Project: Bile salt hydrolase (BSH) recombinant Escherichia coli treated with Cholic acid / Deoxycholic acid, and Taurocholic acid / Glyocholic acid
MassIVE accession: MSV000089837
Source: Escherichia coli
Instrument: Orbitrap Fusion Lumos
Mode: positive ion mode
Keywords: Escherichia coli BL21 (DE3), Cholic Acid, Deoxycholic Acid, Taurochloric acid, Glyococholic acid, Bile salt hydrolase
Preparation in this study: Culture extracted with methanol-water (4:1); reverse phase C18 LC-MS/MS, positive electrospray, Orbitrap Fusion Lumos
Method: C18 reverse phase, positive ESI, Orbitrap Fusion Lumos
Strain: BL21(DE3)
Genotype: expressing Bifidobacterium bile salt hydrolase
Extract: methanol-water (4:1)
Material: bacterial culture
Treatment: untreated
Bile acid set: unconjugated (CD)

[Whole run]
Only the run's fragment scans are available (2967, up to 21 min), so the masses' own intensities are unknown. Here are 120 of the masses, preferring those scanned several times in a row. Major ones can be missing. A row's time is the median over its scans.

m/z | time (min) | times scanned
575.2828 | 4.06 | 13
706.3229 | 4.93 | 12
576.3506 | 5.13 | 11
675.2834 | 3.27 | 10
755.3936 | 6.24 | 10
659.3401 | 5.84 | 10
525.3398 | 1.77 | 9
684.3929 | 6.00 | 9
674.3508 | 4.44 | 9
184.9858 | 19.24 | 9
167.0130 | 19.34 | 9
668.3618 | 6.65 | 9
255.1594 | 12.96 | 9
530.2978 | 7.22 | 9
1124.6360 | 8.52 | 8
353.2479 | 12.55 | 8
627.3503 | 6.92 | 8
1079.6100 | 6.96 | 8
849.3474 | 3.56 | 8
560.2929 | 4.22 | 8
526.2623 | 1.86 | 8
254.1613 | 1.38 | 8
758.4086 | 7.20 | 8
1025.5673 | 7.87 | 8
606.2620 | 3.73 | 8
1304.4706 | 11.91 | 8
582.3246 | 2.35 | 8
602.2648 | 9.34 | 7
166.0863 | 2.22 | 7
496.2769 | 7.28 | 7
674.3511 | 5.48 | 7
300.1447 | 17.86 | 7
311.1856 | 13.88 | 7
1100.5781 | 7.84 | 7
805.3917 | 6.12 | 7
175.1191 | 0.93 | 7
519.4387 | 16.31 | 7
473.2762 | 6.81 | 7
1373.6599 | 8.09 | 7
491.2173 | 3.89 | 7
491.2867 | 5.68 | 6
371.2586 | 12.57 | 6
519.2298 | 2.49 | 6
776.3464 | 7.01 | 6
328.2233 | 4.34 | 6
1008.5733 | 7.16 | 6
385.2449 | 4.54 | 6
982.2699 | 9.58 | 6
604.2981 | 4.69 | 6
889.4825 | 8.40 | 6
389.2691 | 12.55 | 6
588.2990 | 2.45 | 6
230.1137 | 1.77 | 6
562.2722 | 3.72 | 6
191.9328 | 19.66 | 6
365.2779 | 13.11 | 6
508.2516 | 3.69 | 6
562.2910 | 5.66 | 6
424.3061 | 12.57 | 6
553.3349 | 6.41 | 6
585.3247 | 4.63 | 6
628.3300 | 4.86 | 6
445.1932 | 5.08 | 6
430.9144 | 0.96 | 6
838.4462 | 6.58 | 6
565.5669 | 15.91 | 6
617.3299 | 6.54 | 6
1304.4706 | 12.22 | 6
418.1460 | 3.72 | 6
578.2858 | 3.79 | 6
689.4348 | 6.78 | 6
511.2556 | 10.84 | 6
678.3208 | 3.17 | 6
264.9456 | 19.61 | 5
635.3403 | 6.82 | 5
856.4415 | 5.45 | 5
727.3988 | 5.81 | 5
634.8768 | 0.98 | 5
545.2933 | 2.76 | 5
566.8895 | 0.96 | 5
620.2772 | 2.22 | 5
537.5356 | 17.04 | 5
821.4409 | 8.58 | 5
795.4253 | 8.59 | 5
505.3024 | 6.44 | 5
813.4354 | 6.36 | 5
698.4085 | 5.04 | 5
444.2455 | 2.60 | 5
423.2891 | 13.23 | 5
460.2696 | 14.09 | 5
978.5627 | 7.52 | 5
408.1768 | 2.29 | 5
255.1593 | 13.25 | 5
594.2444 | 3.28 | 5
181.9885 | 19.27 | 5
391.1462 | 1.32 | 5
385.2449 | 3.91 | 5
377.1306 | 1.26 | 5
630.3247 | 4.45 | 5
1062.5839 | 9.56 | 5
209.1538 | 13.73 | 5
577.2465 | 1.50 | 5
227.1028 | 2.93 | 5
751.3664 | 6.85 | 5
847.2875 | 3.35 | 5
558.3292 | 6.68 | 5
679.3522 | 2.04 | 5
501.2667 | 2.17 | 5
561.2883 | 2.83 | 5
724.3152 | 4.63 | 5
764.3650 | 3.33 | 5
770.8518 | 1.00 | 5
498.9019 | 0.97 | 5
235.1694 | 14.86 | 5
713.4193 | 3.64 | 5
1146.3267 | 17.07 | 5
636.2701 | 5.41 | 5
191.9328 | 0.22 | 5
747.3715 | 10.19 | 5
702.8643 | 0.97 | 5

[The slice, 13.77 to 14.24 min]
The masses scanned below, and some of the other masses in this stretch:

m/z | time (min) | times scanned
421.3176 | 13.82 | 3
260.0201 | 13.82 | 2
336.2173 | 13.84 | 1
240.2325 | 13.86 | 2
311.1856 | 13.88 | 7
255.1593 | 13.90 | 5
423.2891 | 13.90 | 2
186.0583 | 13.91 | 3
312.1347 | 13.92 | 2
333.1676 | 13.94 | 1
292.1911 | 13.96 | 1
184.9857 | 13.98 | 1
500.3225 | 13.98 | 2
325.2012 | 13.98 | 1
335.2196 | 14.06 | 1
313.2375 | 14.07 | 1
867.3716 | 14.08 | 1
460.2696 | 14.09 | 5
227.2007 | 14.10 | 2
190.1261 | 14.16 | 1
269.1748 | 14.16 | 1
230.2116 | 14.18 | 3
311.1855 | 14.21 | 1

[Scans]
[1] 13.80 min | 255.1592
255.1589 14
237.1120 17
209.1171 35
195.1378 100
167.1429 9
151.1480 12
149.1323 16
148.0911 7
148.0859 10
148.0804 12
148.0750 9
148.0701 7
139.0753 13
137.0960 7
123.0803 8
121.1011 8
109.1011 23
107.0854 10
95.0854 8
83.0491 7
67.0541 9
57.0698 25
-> C14H23O4+; most likely C14H22O4 as [M+H]+. No structure assigned.
Peak assignments:
  255.1589 C14H23O4+ (precursor)
  209.1171 C12H17O3+
  195.1378 C12H19O2+
  167.1429 C11H19O+
  151.1480 C11H19+
  149.1323 C11H17+
  139.0753 C8H11O2+
  137.0960 C9H13O+
  123.0803 C8H11O+
  121.1011 C9H13+
  109.1011 C8H13+
  107.0854 C8H11+
  95.0854 C7H11+
  83.0491 C5H7O+
  67.0541 C5H7+
  57.0698 C4H9+

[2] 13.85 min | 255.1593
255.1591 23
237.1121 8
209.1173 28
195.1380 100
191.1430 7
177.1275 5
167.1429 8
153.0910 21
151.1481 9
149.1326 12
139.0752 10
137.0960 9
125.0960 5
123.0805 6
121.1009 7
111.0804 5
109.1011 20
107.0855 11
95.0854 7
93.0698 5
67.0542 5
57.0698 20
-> C14H23O4+; most likely C14H22O4 as [M+H]+. No structure assigned.
Peak assignments:
  255.1591 C14H23O4+ (precursor)
  209.1173 C12H17O3+
  195.1380 C12H19O2+
  191.1430 C13H19O+
  177.1275 C12H17O+
  167.1429 C11H19O+
  153.0910 C9H13O2+
  151.1481 C11H19+
  149.1326 C11H17+
  139.0752 C8H11O2+
  137.0960 C9H13O+
  125.0960 C8H13O+
  123.0805 C8H11O+
  121.1009 C9H13+
  111.0804 C7H11O+
  109.1011 C8H13+
  107.0855 C8H11+
  95.0854 C7H11+
  93.0698 C7H9+
  67.0542 C5H7+
  57.0698 C4H9+

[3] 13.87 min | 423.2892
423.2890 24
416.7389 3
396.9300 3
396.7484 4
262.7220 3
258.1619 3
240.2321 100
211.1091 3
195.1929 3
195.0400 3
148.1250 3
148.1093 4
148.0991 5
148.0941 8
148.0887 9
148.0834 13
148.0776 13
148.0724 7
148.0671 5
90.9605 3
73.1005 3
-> Likely CCCCCCCCCCCC(=O)NCCC[N+](C)(C)CC(O)CS(=O)(=O)[O-] or a close isomer (C20H42N2O5S, [M+H]+).
Peak assignments:
  423.2890 C20H43N2O5S+ (precursor)
  240.2321 C15H30NO+

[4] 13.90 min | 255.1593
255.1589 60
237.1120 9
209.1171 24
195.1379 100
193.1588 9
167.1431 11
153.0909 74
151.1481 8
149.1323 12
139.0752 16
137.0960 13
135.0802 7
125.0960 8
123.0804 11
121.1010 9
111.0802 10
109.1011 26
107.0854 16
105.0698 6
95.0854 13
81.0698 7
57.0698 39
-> C14H23O4+; most likely C14H22O4 as [M+H]+. No structure assigned.
Peak assignments:
  255.1589 C14H23O4+ (precursor)
  209.1171 C12H17O3+
  195.1379 C12H19O2+
  193.1588 C13H21O+
  167.1431 C11H19O+
  153.0909 C9H13O2+
  151.1481 C11H19+
  149.1323 C11H17+
  139.0752 C8H11O2+
  137.0960 C9H13O+
  135.0802 C9H11O+
  125.0960 C8H13O+
  123.0804 C8H11O+
  121.1010 C9H13+
  111.0802 C7H11O+
  109.1011 C8H13+
  107.0854 C8H11+
  105.0698 C8H9+
  95.0854 C7H11+
  81.0698 C6H9+
  57.0698 C4H9+

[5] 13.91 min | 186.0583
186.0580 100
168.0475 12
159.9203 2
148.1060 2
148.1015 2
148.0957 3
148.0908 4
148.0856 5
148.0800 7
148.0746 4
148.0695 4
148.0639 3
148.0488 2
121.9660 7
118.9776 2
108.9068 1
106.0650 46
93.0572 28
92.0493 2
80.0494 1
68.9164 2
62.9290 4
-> Ion formula probably C8H12NO2S+. This spectrum alone may not be enough to confirm it.
Peak assignments:
  186.0580 C8H12NO2S+ (precursor)
  168.0475 C8H10NOS+
  106.0650 C7H8N+
  93.0572 C6H7N+•

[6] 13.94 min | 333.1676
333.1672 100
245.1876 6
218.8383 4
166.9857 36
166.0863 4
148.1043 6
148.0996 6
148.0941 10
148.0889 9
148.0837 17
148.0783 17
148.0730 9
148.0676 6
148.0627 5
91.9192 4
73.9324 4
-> Ion formula probably C17H26NaO5+. This ion alone may not settle the call.

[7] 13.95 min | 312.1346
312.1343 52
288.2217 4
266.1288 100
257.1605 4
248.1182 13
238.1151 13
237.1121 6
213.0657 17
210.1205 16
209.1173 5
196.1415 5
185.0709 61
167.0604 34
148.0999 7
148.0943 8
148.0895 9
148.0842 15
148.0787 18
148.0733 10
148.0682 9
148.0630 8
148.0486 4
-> Tentatively CC(C)C(NC(=O)c1cc2c(cn1)[nH]c1ccccc12)C(=O)O or a related isomer (C17H17N3O3, [M+H]+).
Ranked candidates for C17H17N3O3 [M+H]+:
  CC(C)C(NC(=O)c1cc2c(cn1)[nH]c1ccccc12)C(=O)O: 0.39
  CC(C)C(NC(=O)c1nccc2c1[nH]c1ccccc12)C(=O)O (in silico): 0.03
  other: 0.58
Peak assignments:
  312.1343 C17H18N3O3+ (precursor)
  266.1288 C16H16N3O+
  248.1182 C16H14N3+
  213.0657 C12H9N2O2+
  185.0709 C11H9N2O+
  167.0604 C11H7N2+

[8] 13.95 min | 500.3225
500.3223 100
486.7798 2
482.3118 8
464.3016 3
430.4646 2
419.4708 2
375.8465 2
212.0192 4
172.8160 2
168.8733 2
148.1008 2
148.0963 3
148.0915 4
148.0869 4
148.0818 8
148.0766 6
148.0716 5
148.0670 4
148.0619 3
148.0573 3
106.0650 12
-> Mass differences fit H2O to 482.3118, 2 H2O to 464.3016. Fragments with one fitting formula: 106.0650 C7H8N+. No confident formula. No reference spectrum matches.

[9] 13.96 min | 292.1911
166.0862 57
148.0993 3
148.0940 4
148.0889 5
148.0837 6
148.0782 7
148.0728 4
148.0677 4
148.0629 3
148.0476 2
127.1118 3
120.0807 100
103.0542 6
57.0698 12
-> [M+H]+ of C17H25NO3; best candidate, uncertain: Phe-C8:0, CCCCCCCC(=O)NC(Cc1ccccc1)C(=O)O.
Ranked candidates for C17H25NO3 [M+H]+:
  Phe-C8:0, CCCCCCCC(=O)NC(Cc1ccccc1)C(=O)O: 0.70
  other: 0.30
Peak assignments:
  166.0862 C9H12NO2+
  120.0807 C8H10N+
  103.0542 C8H7+
  57.0698 C4H9+

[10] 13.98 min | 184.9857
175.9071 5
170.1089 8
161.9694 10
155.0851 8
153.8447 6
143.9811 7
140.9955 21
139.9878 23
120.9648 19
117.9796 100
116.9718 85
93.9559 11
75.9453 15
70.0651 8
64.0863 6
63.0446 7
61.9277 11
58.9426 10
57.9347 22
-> Likely inorganic or metal-containing ion.

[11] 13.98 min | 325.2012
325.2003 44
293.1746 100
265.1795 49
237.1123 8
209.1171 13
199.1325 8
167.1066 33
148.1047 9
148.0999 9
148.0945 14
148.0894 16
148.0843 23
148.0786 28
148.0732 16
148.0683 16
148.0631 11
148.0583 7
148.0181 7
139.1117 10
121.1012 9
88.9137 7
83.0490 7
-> C18H29O5+; most likely C18H28O5 as [M+H]+. No structure assigned.
Peak assignments:
  325.2003 C18H29O5+ (precursor)
  293.1746 C17H25O4+
  265.1795 C16H25O3+
  237.1123 C13H17O4+
  209.1171 C12H17O3+
  199.1325 C11H19O3+
  167.1066 C10H15O2+
  139.1117 C9H15O+
  121.1012 C9H13+
  83.0490 C5H7O+

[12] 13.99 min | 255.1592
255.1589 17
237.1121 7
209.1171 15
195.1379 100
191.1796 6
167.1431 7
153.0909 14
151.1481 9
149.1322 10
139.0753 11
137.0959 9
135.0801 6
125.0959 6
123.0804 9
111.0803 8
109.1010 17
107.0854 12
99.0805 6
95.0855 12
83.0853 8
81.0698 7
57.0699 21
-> C14H23O4+; most likely C14H22O4 as [M+H]+. No structure assigned.
Peak assignments:
  255.1589 C14H23O4+ (precursor)
  209.1171 C12H17O3+
  195.1379 C12H19O2+
  167.1431 C11H19O+
  153.0909 C9H13O2+
  151.1481 C11H19+
  149.1322 C11H17+
  139.0753 C8H11O2+
  137.0959 C9H13O+
  135.0801 C9H11O+
  125.0959 C8H13O+
  123.0804 C8H11O+
  111.0803 C7H11O+
  109.1010 C8H13+
  107.0854 C8H11+
  99.0805 C6H11O+
  95.0855 C7H11+
  83.0853 C6H11+
  81.0698 C6H9+
  57.0699 C4H9+

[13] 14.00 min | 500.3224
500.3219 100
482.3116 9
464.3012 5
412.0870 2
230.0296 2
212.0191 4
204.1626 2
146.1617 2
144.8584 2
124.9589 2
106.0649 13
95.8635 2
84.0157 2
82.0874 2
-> Mass differences fit H2O to 482.3116, 2 H2O to 464.3012. Tentative formulas, best first: C26H46NO8+, score 0.92. Top candidate: [M+H]+ of C26H45NO8. If C26H46NO8+: peaks explained: 482.3116 C26H44NO7+, 464.3012 C26H42NO6+, 230.0296 C8H8NO7+, 212.0191 C8H6NO6+, 106.0649 C7H8N+. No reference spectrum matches.

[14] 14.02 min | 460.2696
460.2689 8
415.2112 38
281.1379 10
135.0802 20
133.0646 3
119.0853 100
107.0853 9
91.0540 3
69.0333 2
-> Mass differences fit C2H7N to 415.2112. Tentative formulas, best first: C26H38NO6+, score 0.88. If C26H38NO6+: fragments: 415.2112 C24H31O6+, 281.1379 C15H21O5+, 135.0802 C9H11O+, 119.0853 C9H11+, 107.0853 C8H11+. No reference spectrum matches.

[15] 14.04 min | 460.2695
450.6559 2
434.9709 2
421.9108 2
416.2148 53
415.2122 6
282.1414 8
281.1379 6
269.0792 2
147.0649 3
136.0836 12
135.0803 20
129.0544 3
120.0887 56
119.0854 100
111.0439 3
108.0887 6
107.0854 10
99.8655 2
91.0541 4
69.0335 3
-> Fragments with one fitting formula: 135.0803 C9H11O+, 119.0854 C9H11+, 107.0854 C8H11+. No confident formula. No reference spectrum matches.

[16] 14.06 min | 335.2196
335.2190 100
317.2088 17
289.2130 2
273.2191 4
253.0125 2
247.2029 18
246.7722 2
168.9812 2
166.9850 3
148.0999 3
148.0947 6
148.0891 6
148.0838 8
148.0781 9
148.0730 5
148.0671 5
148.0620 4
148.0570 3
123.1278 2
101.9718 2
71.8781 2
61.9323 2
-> Ion formula probably C18H32NaO4+.

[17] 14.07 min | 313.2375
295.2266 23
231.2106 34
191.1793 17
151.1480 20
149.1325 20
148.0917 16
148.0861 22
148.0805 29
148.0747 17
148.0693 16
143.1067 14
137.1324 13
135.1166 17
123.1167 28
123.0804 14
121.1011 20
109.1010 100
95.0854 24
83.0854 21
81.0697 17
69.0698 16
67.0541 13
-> Ion formula C18H33O4+; adduct and structure open.
Peak assignments:
  295.2266 C18H31O3+
  231.2106 C17H27+
  191.1793 C14H23+
  151.1480 C11H19+
  149.1325 C11H17+
  143.1067 C8H15O2+
  137.1324 C10H17+
  135.1166 C10H15+
  123.1167 C9H15+
  123.0804 C8H11O+
  121.1011 C9H13+
  109.1010 C8H13+
  95.0854 C7H11+
  83.0854 C6H11+
  81.0697 C6H9+
  69.0698 C5H9+
  67.0541 C5H7+

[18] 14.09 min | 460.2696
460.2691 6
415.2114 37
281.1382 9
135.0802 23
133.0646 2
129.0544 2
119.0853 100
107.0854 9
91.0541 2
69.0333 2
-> Mass differences fit C2H7N to 415.2114. Tentative formulas, best first: C26H38NO6+, score 0.86. If C26H38NO6+: fragments: 415.2114 C24H31O6+, 281.1382 C15H21O5+, 135.0802 C9H11O+, 119.0853 C9H11+, 107.0854 C8H11+. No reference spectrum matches.

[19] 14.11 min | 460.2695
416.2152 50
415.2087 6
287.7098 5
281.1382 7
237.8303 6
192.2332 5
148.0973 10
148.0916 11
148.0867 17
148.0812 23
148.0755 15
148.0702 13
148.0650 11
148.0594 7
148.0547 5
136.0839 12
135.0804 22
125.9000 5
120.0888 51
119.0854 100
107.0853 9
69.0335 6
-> Fragments with one fitting formula: 135.0804 C9H11O+, 119.0854 C9H11+, 107.0853 C8H11+, 69.0335 C4H5O+. No confident formula. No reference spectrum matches.

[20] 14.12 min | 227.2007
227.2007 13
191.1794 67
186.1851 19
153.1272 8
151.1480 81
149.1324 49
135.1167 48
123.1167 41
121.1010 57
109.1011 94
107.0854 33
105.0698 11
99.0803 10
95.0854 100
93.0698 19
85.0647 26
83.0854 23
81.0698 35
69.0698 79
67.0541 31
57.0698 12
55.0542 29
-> C14H27O2+; most likely C14H26O2 as [M+H]+. No structure assigned.
Peak assignments:
  227.2007 C14H27O2+ (precursor)
  191.1794 C14H23+
  153.1272 C10H17O+
  151.1480 C11H19+
  149.1324 C11H17+
  123.1167 C9H15+
  121.1010 C9H13+
  109.1011 C8H13+
  107.0854 C8H11+
  105.0698 C8H9+
  99.0803 C6H11O+
  95.0854 C7H11+
  93.0698 C7H9+
  85.0647 C5H9O+
  83.0854 C6H11+
  81.0698 C6H9+
  69.0698 C5H9+
  67.0541 C5H7+
  57.0698 C4H9+
  55.0542 C4H7+

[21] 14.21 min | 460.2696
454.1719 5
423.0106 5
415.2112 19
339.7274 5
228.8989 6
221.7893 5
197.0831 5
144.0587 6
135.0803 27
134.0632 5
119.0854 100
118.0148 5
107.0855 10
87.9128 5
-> Mass differences fit C2H7N to 415.2112. Fragments with one fitting formula: 135.0803 C9H11O+, 119.0854 C9H11+, 107.0855 C8H11+. Tentative formulas, best first: C26H38NO6+, score 0.48. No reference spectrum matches.

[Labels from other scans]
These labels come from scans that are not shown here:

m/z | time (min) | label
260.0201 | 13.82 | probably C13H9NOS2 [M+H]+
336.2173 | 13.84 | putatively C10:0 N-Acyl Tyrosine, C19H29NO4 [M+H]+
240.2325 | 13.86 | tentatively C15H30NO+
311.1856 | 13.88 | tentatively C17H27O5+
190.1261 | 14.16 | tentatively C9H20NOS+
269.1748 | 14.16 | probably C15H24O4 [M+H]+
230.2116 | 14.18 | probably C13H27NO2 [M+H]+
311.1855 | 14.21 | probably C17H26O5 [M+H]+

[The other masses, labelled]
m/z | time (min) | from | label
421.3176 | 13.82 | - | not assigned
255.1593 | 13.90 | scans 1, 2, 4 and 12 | probably C14H22O4 [M+H]+
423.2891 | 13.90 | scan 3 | likely CCCCCCCCCCCC(=O)NCCC[N+](C)(C)CC(O)CS(=O)(=O)[O-] or an isomer, C20H42N2O5S [M+H]+, usually a lab contaminant
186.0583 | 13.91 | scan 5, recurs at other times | tentatively C8H12NO2S+ (perhaps background, or a peak's tail)
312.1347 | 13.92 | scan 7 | tentatively CC(C)C(NC(=O)c1cc2c(cn1)[nH]c1ccccc12)C(=O)O or an isomer, C17H17N3O3 [M+H]+
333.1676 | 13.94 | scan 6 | tentatively C17H26NaO5+
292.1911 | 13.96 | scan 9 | tentatively Phe-C8:0, C17H25NO3 [M+H]+
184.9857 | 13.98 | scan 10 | probably an inorganic or metal-containing ion
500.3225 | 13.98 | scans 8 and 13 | not assigned
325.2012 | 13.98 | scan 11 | probably C18H28O5 [M+H]+
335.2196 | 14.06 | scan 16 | tentatively C18H32NaO4+
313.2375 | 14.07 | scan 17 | C18H33O4+
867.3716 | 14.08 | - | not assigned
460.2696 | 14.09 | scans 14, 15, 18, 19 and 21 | not assigned
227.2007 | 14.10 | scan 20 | probably C14H26O2 [M+H]+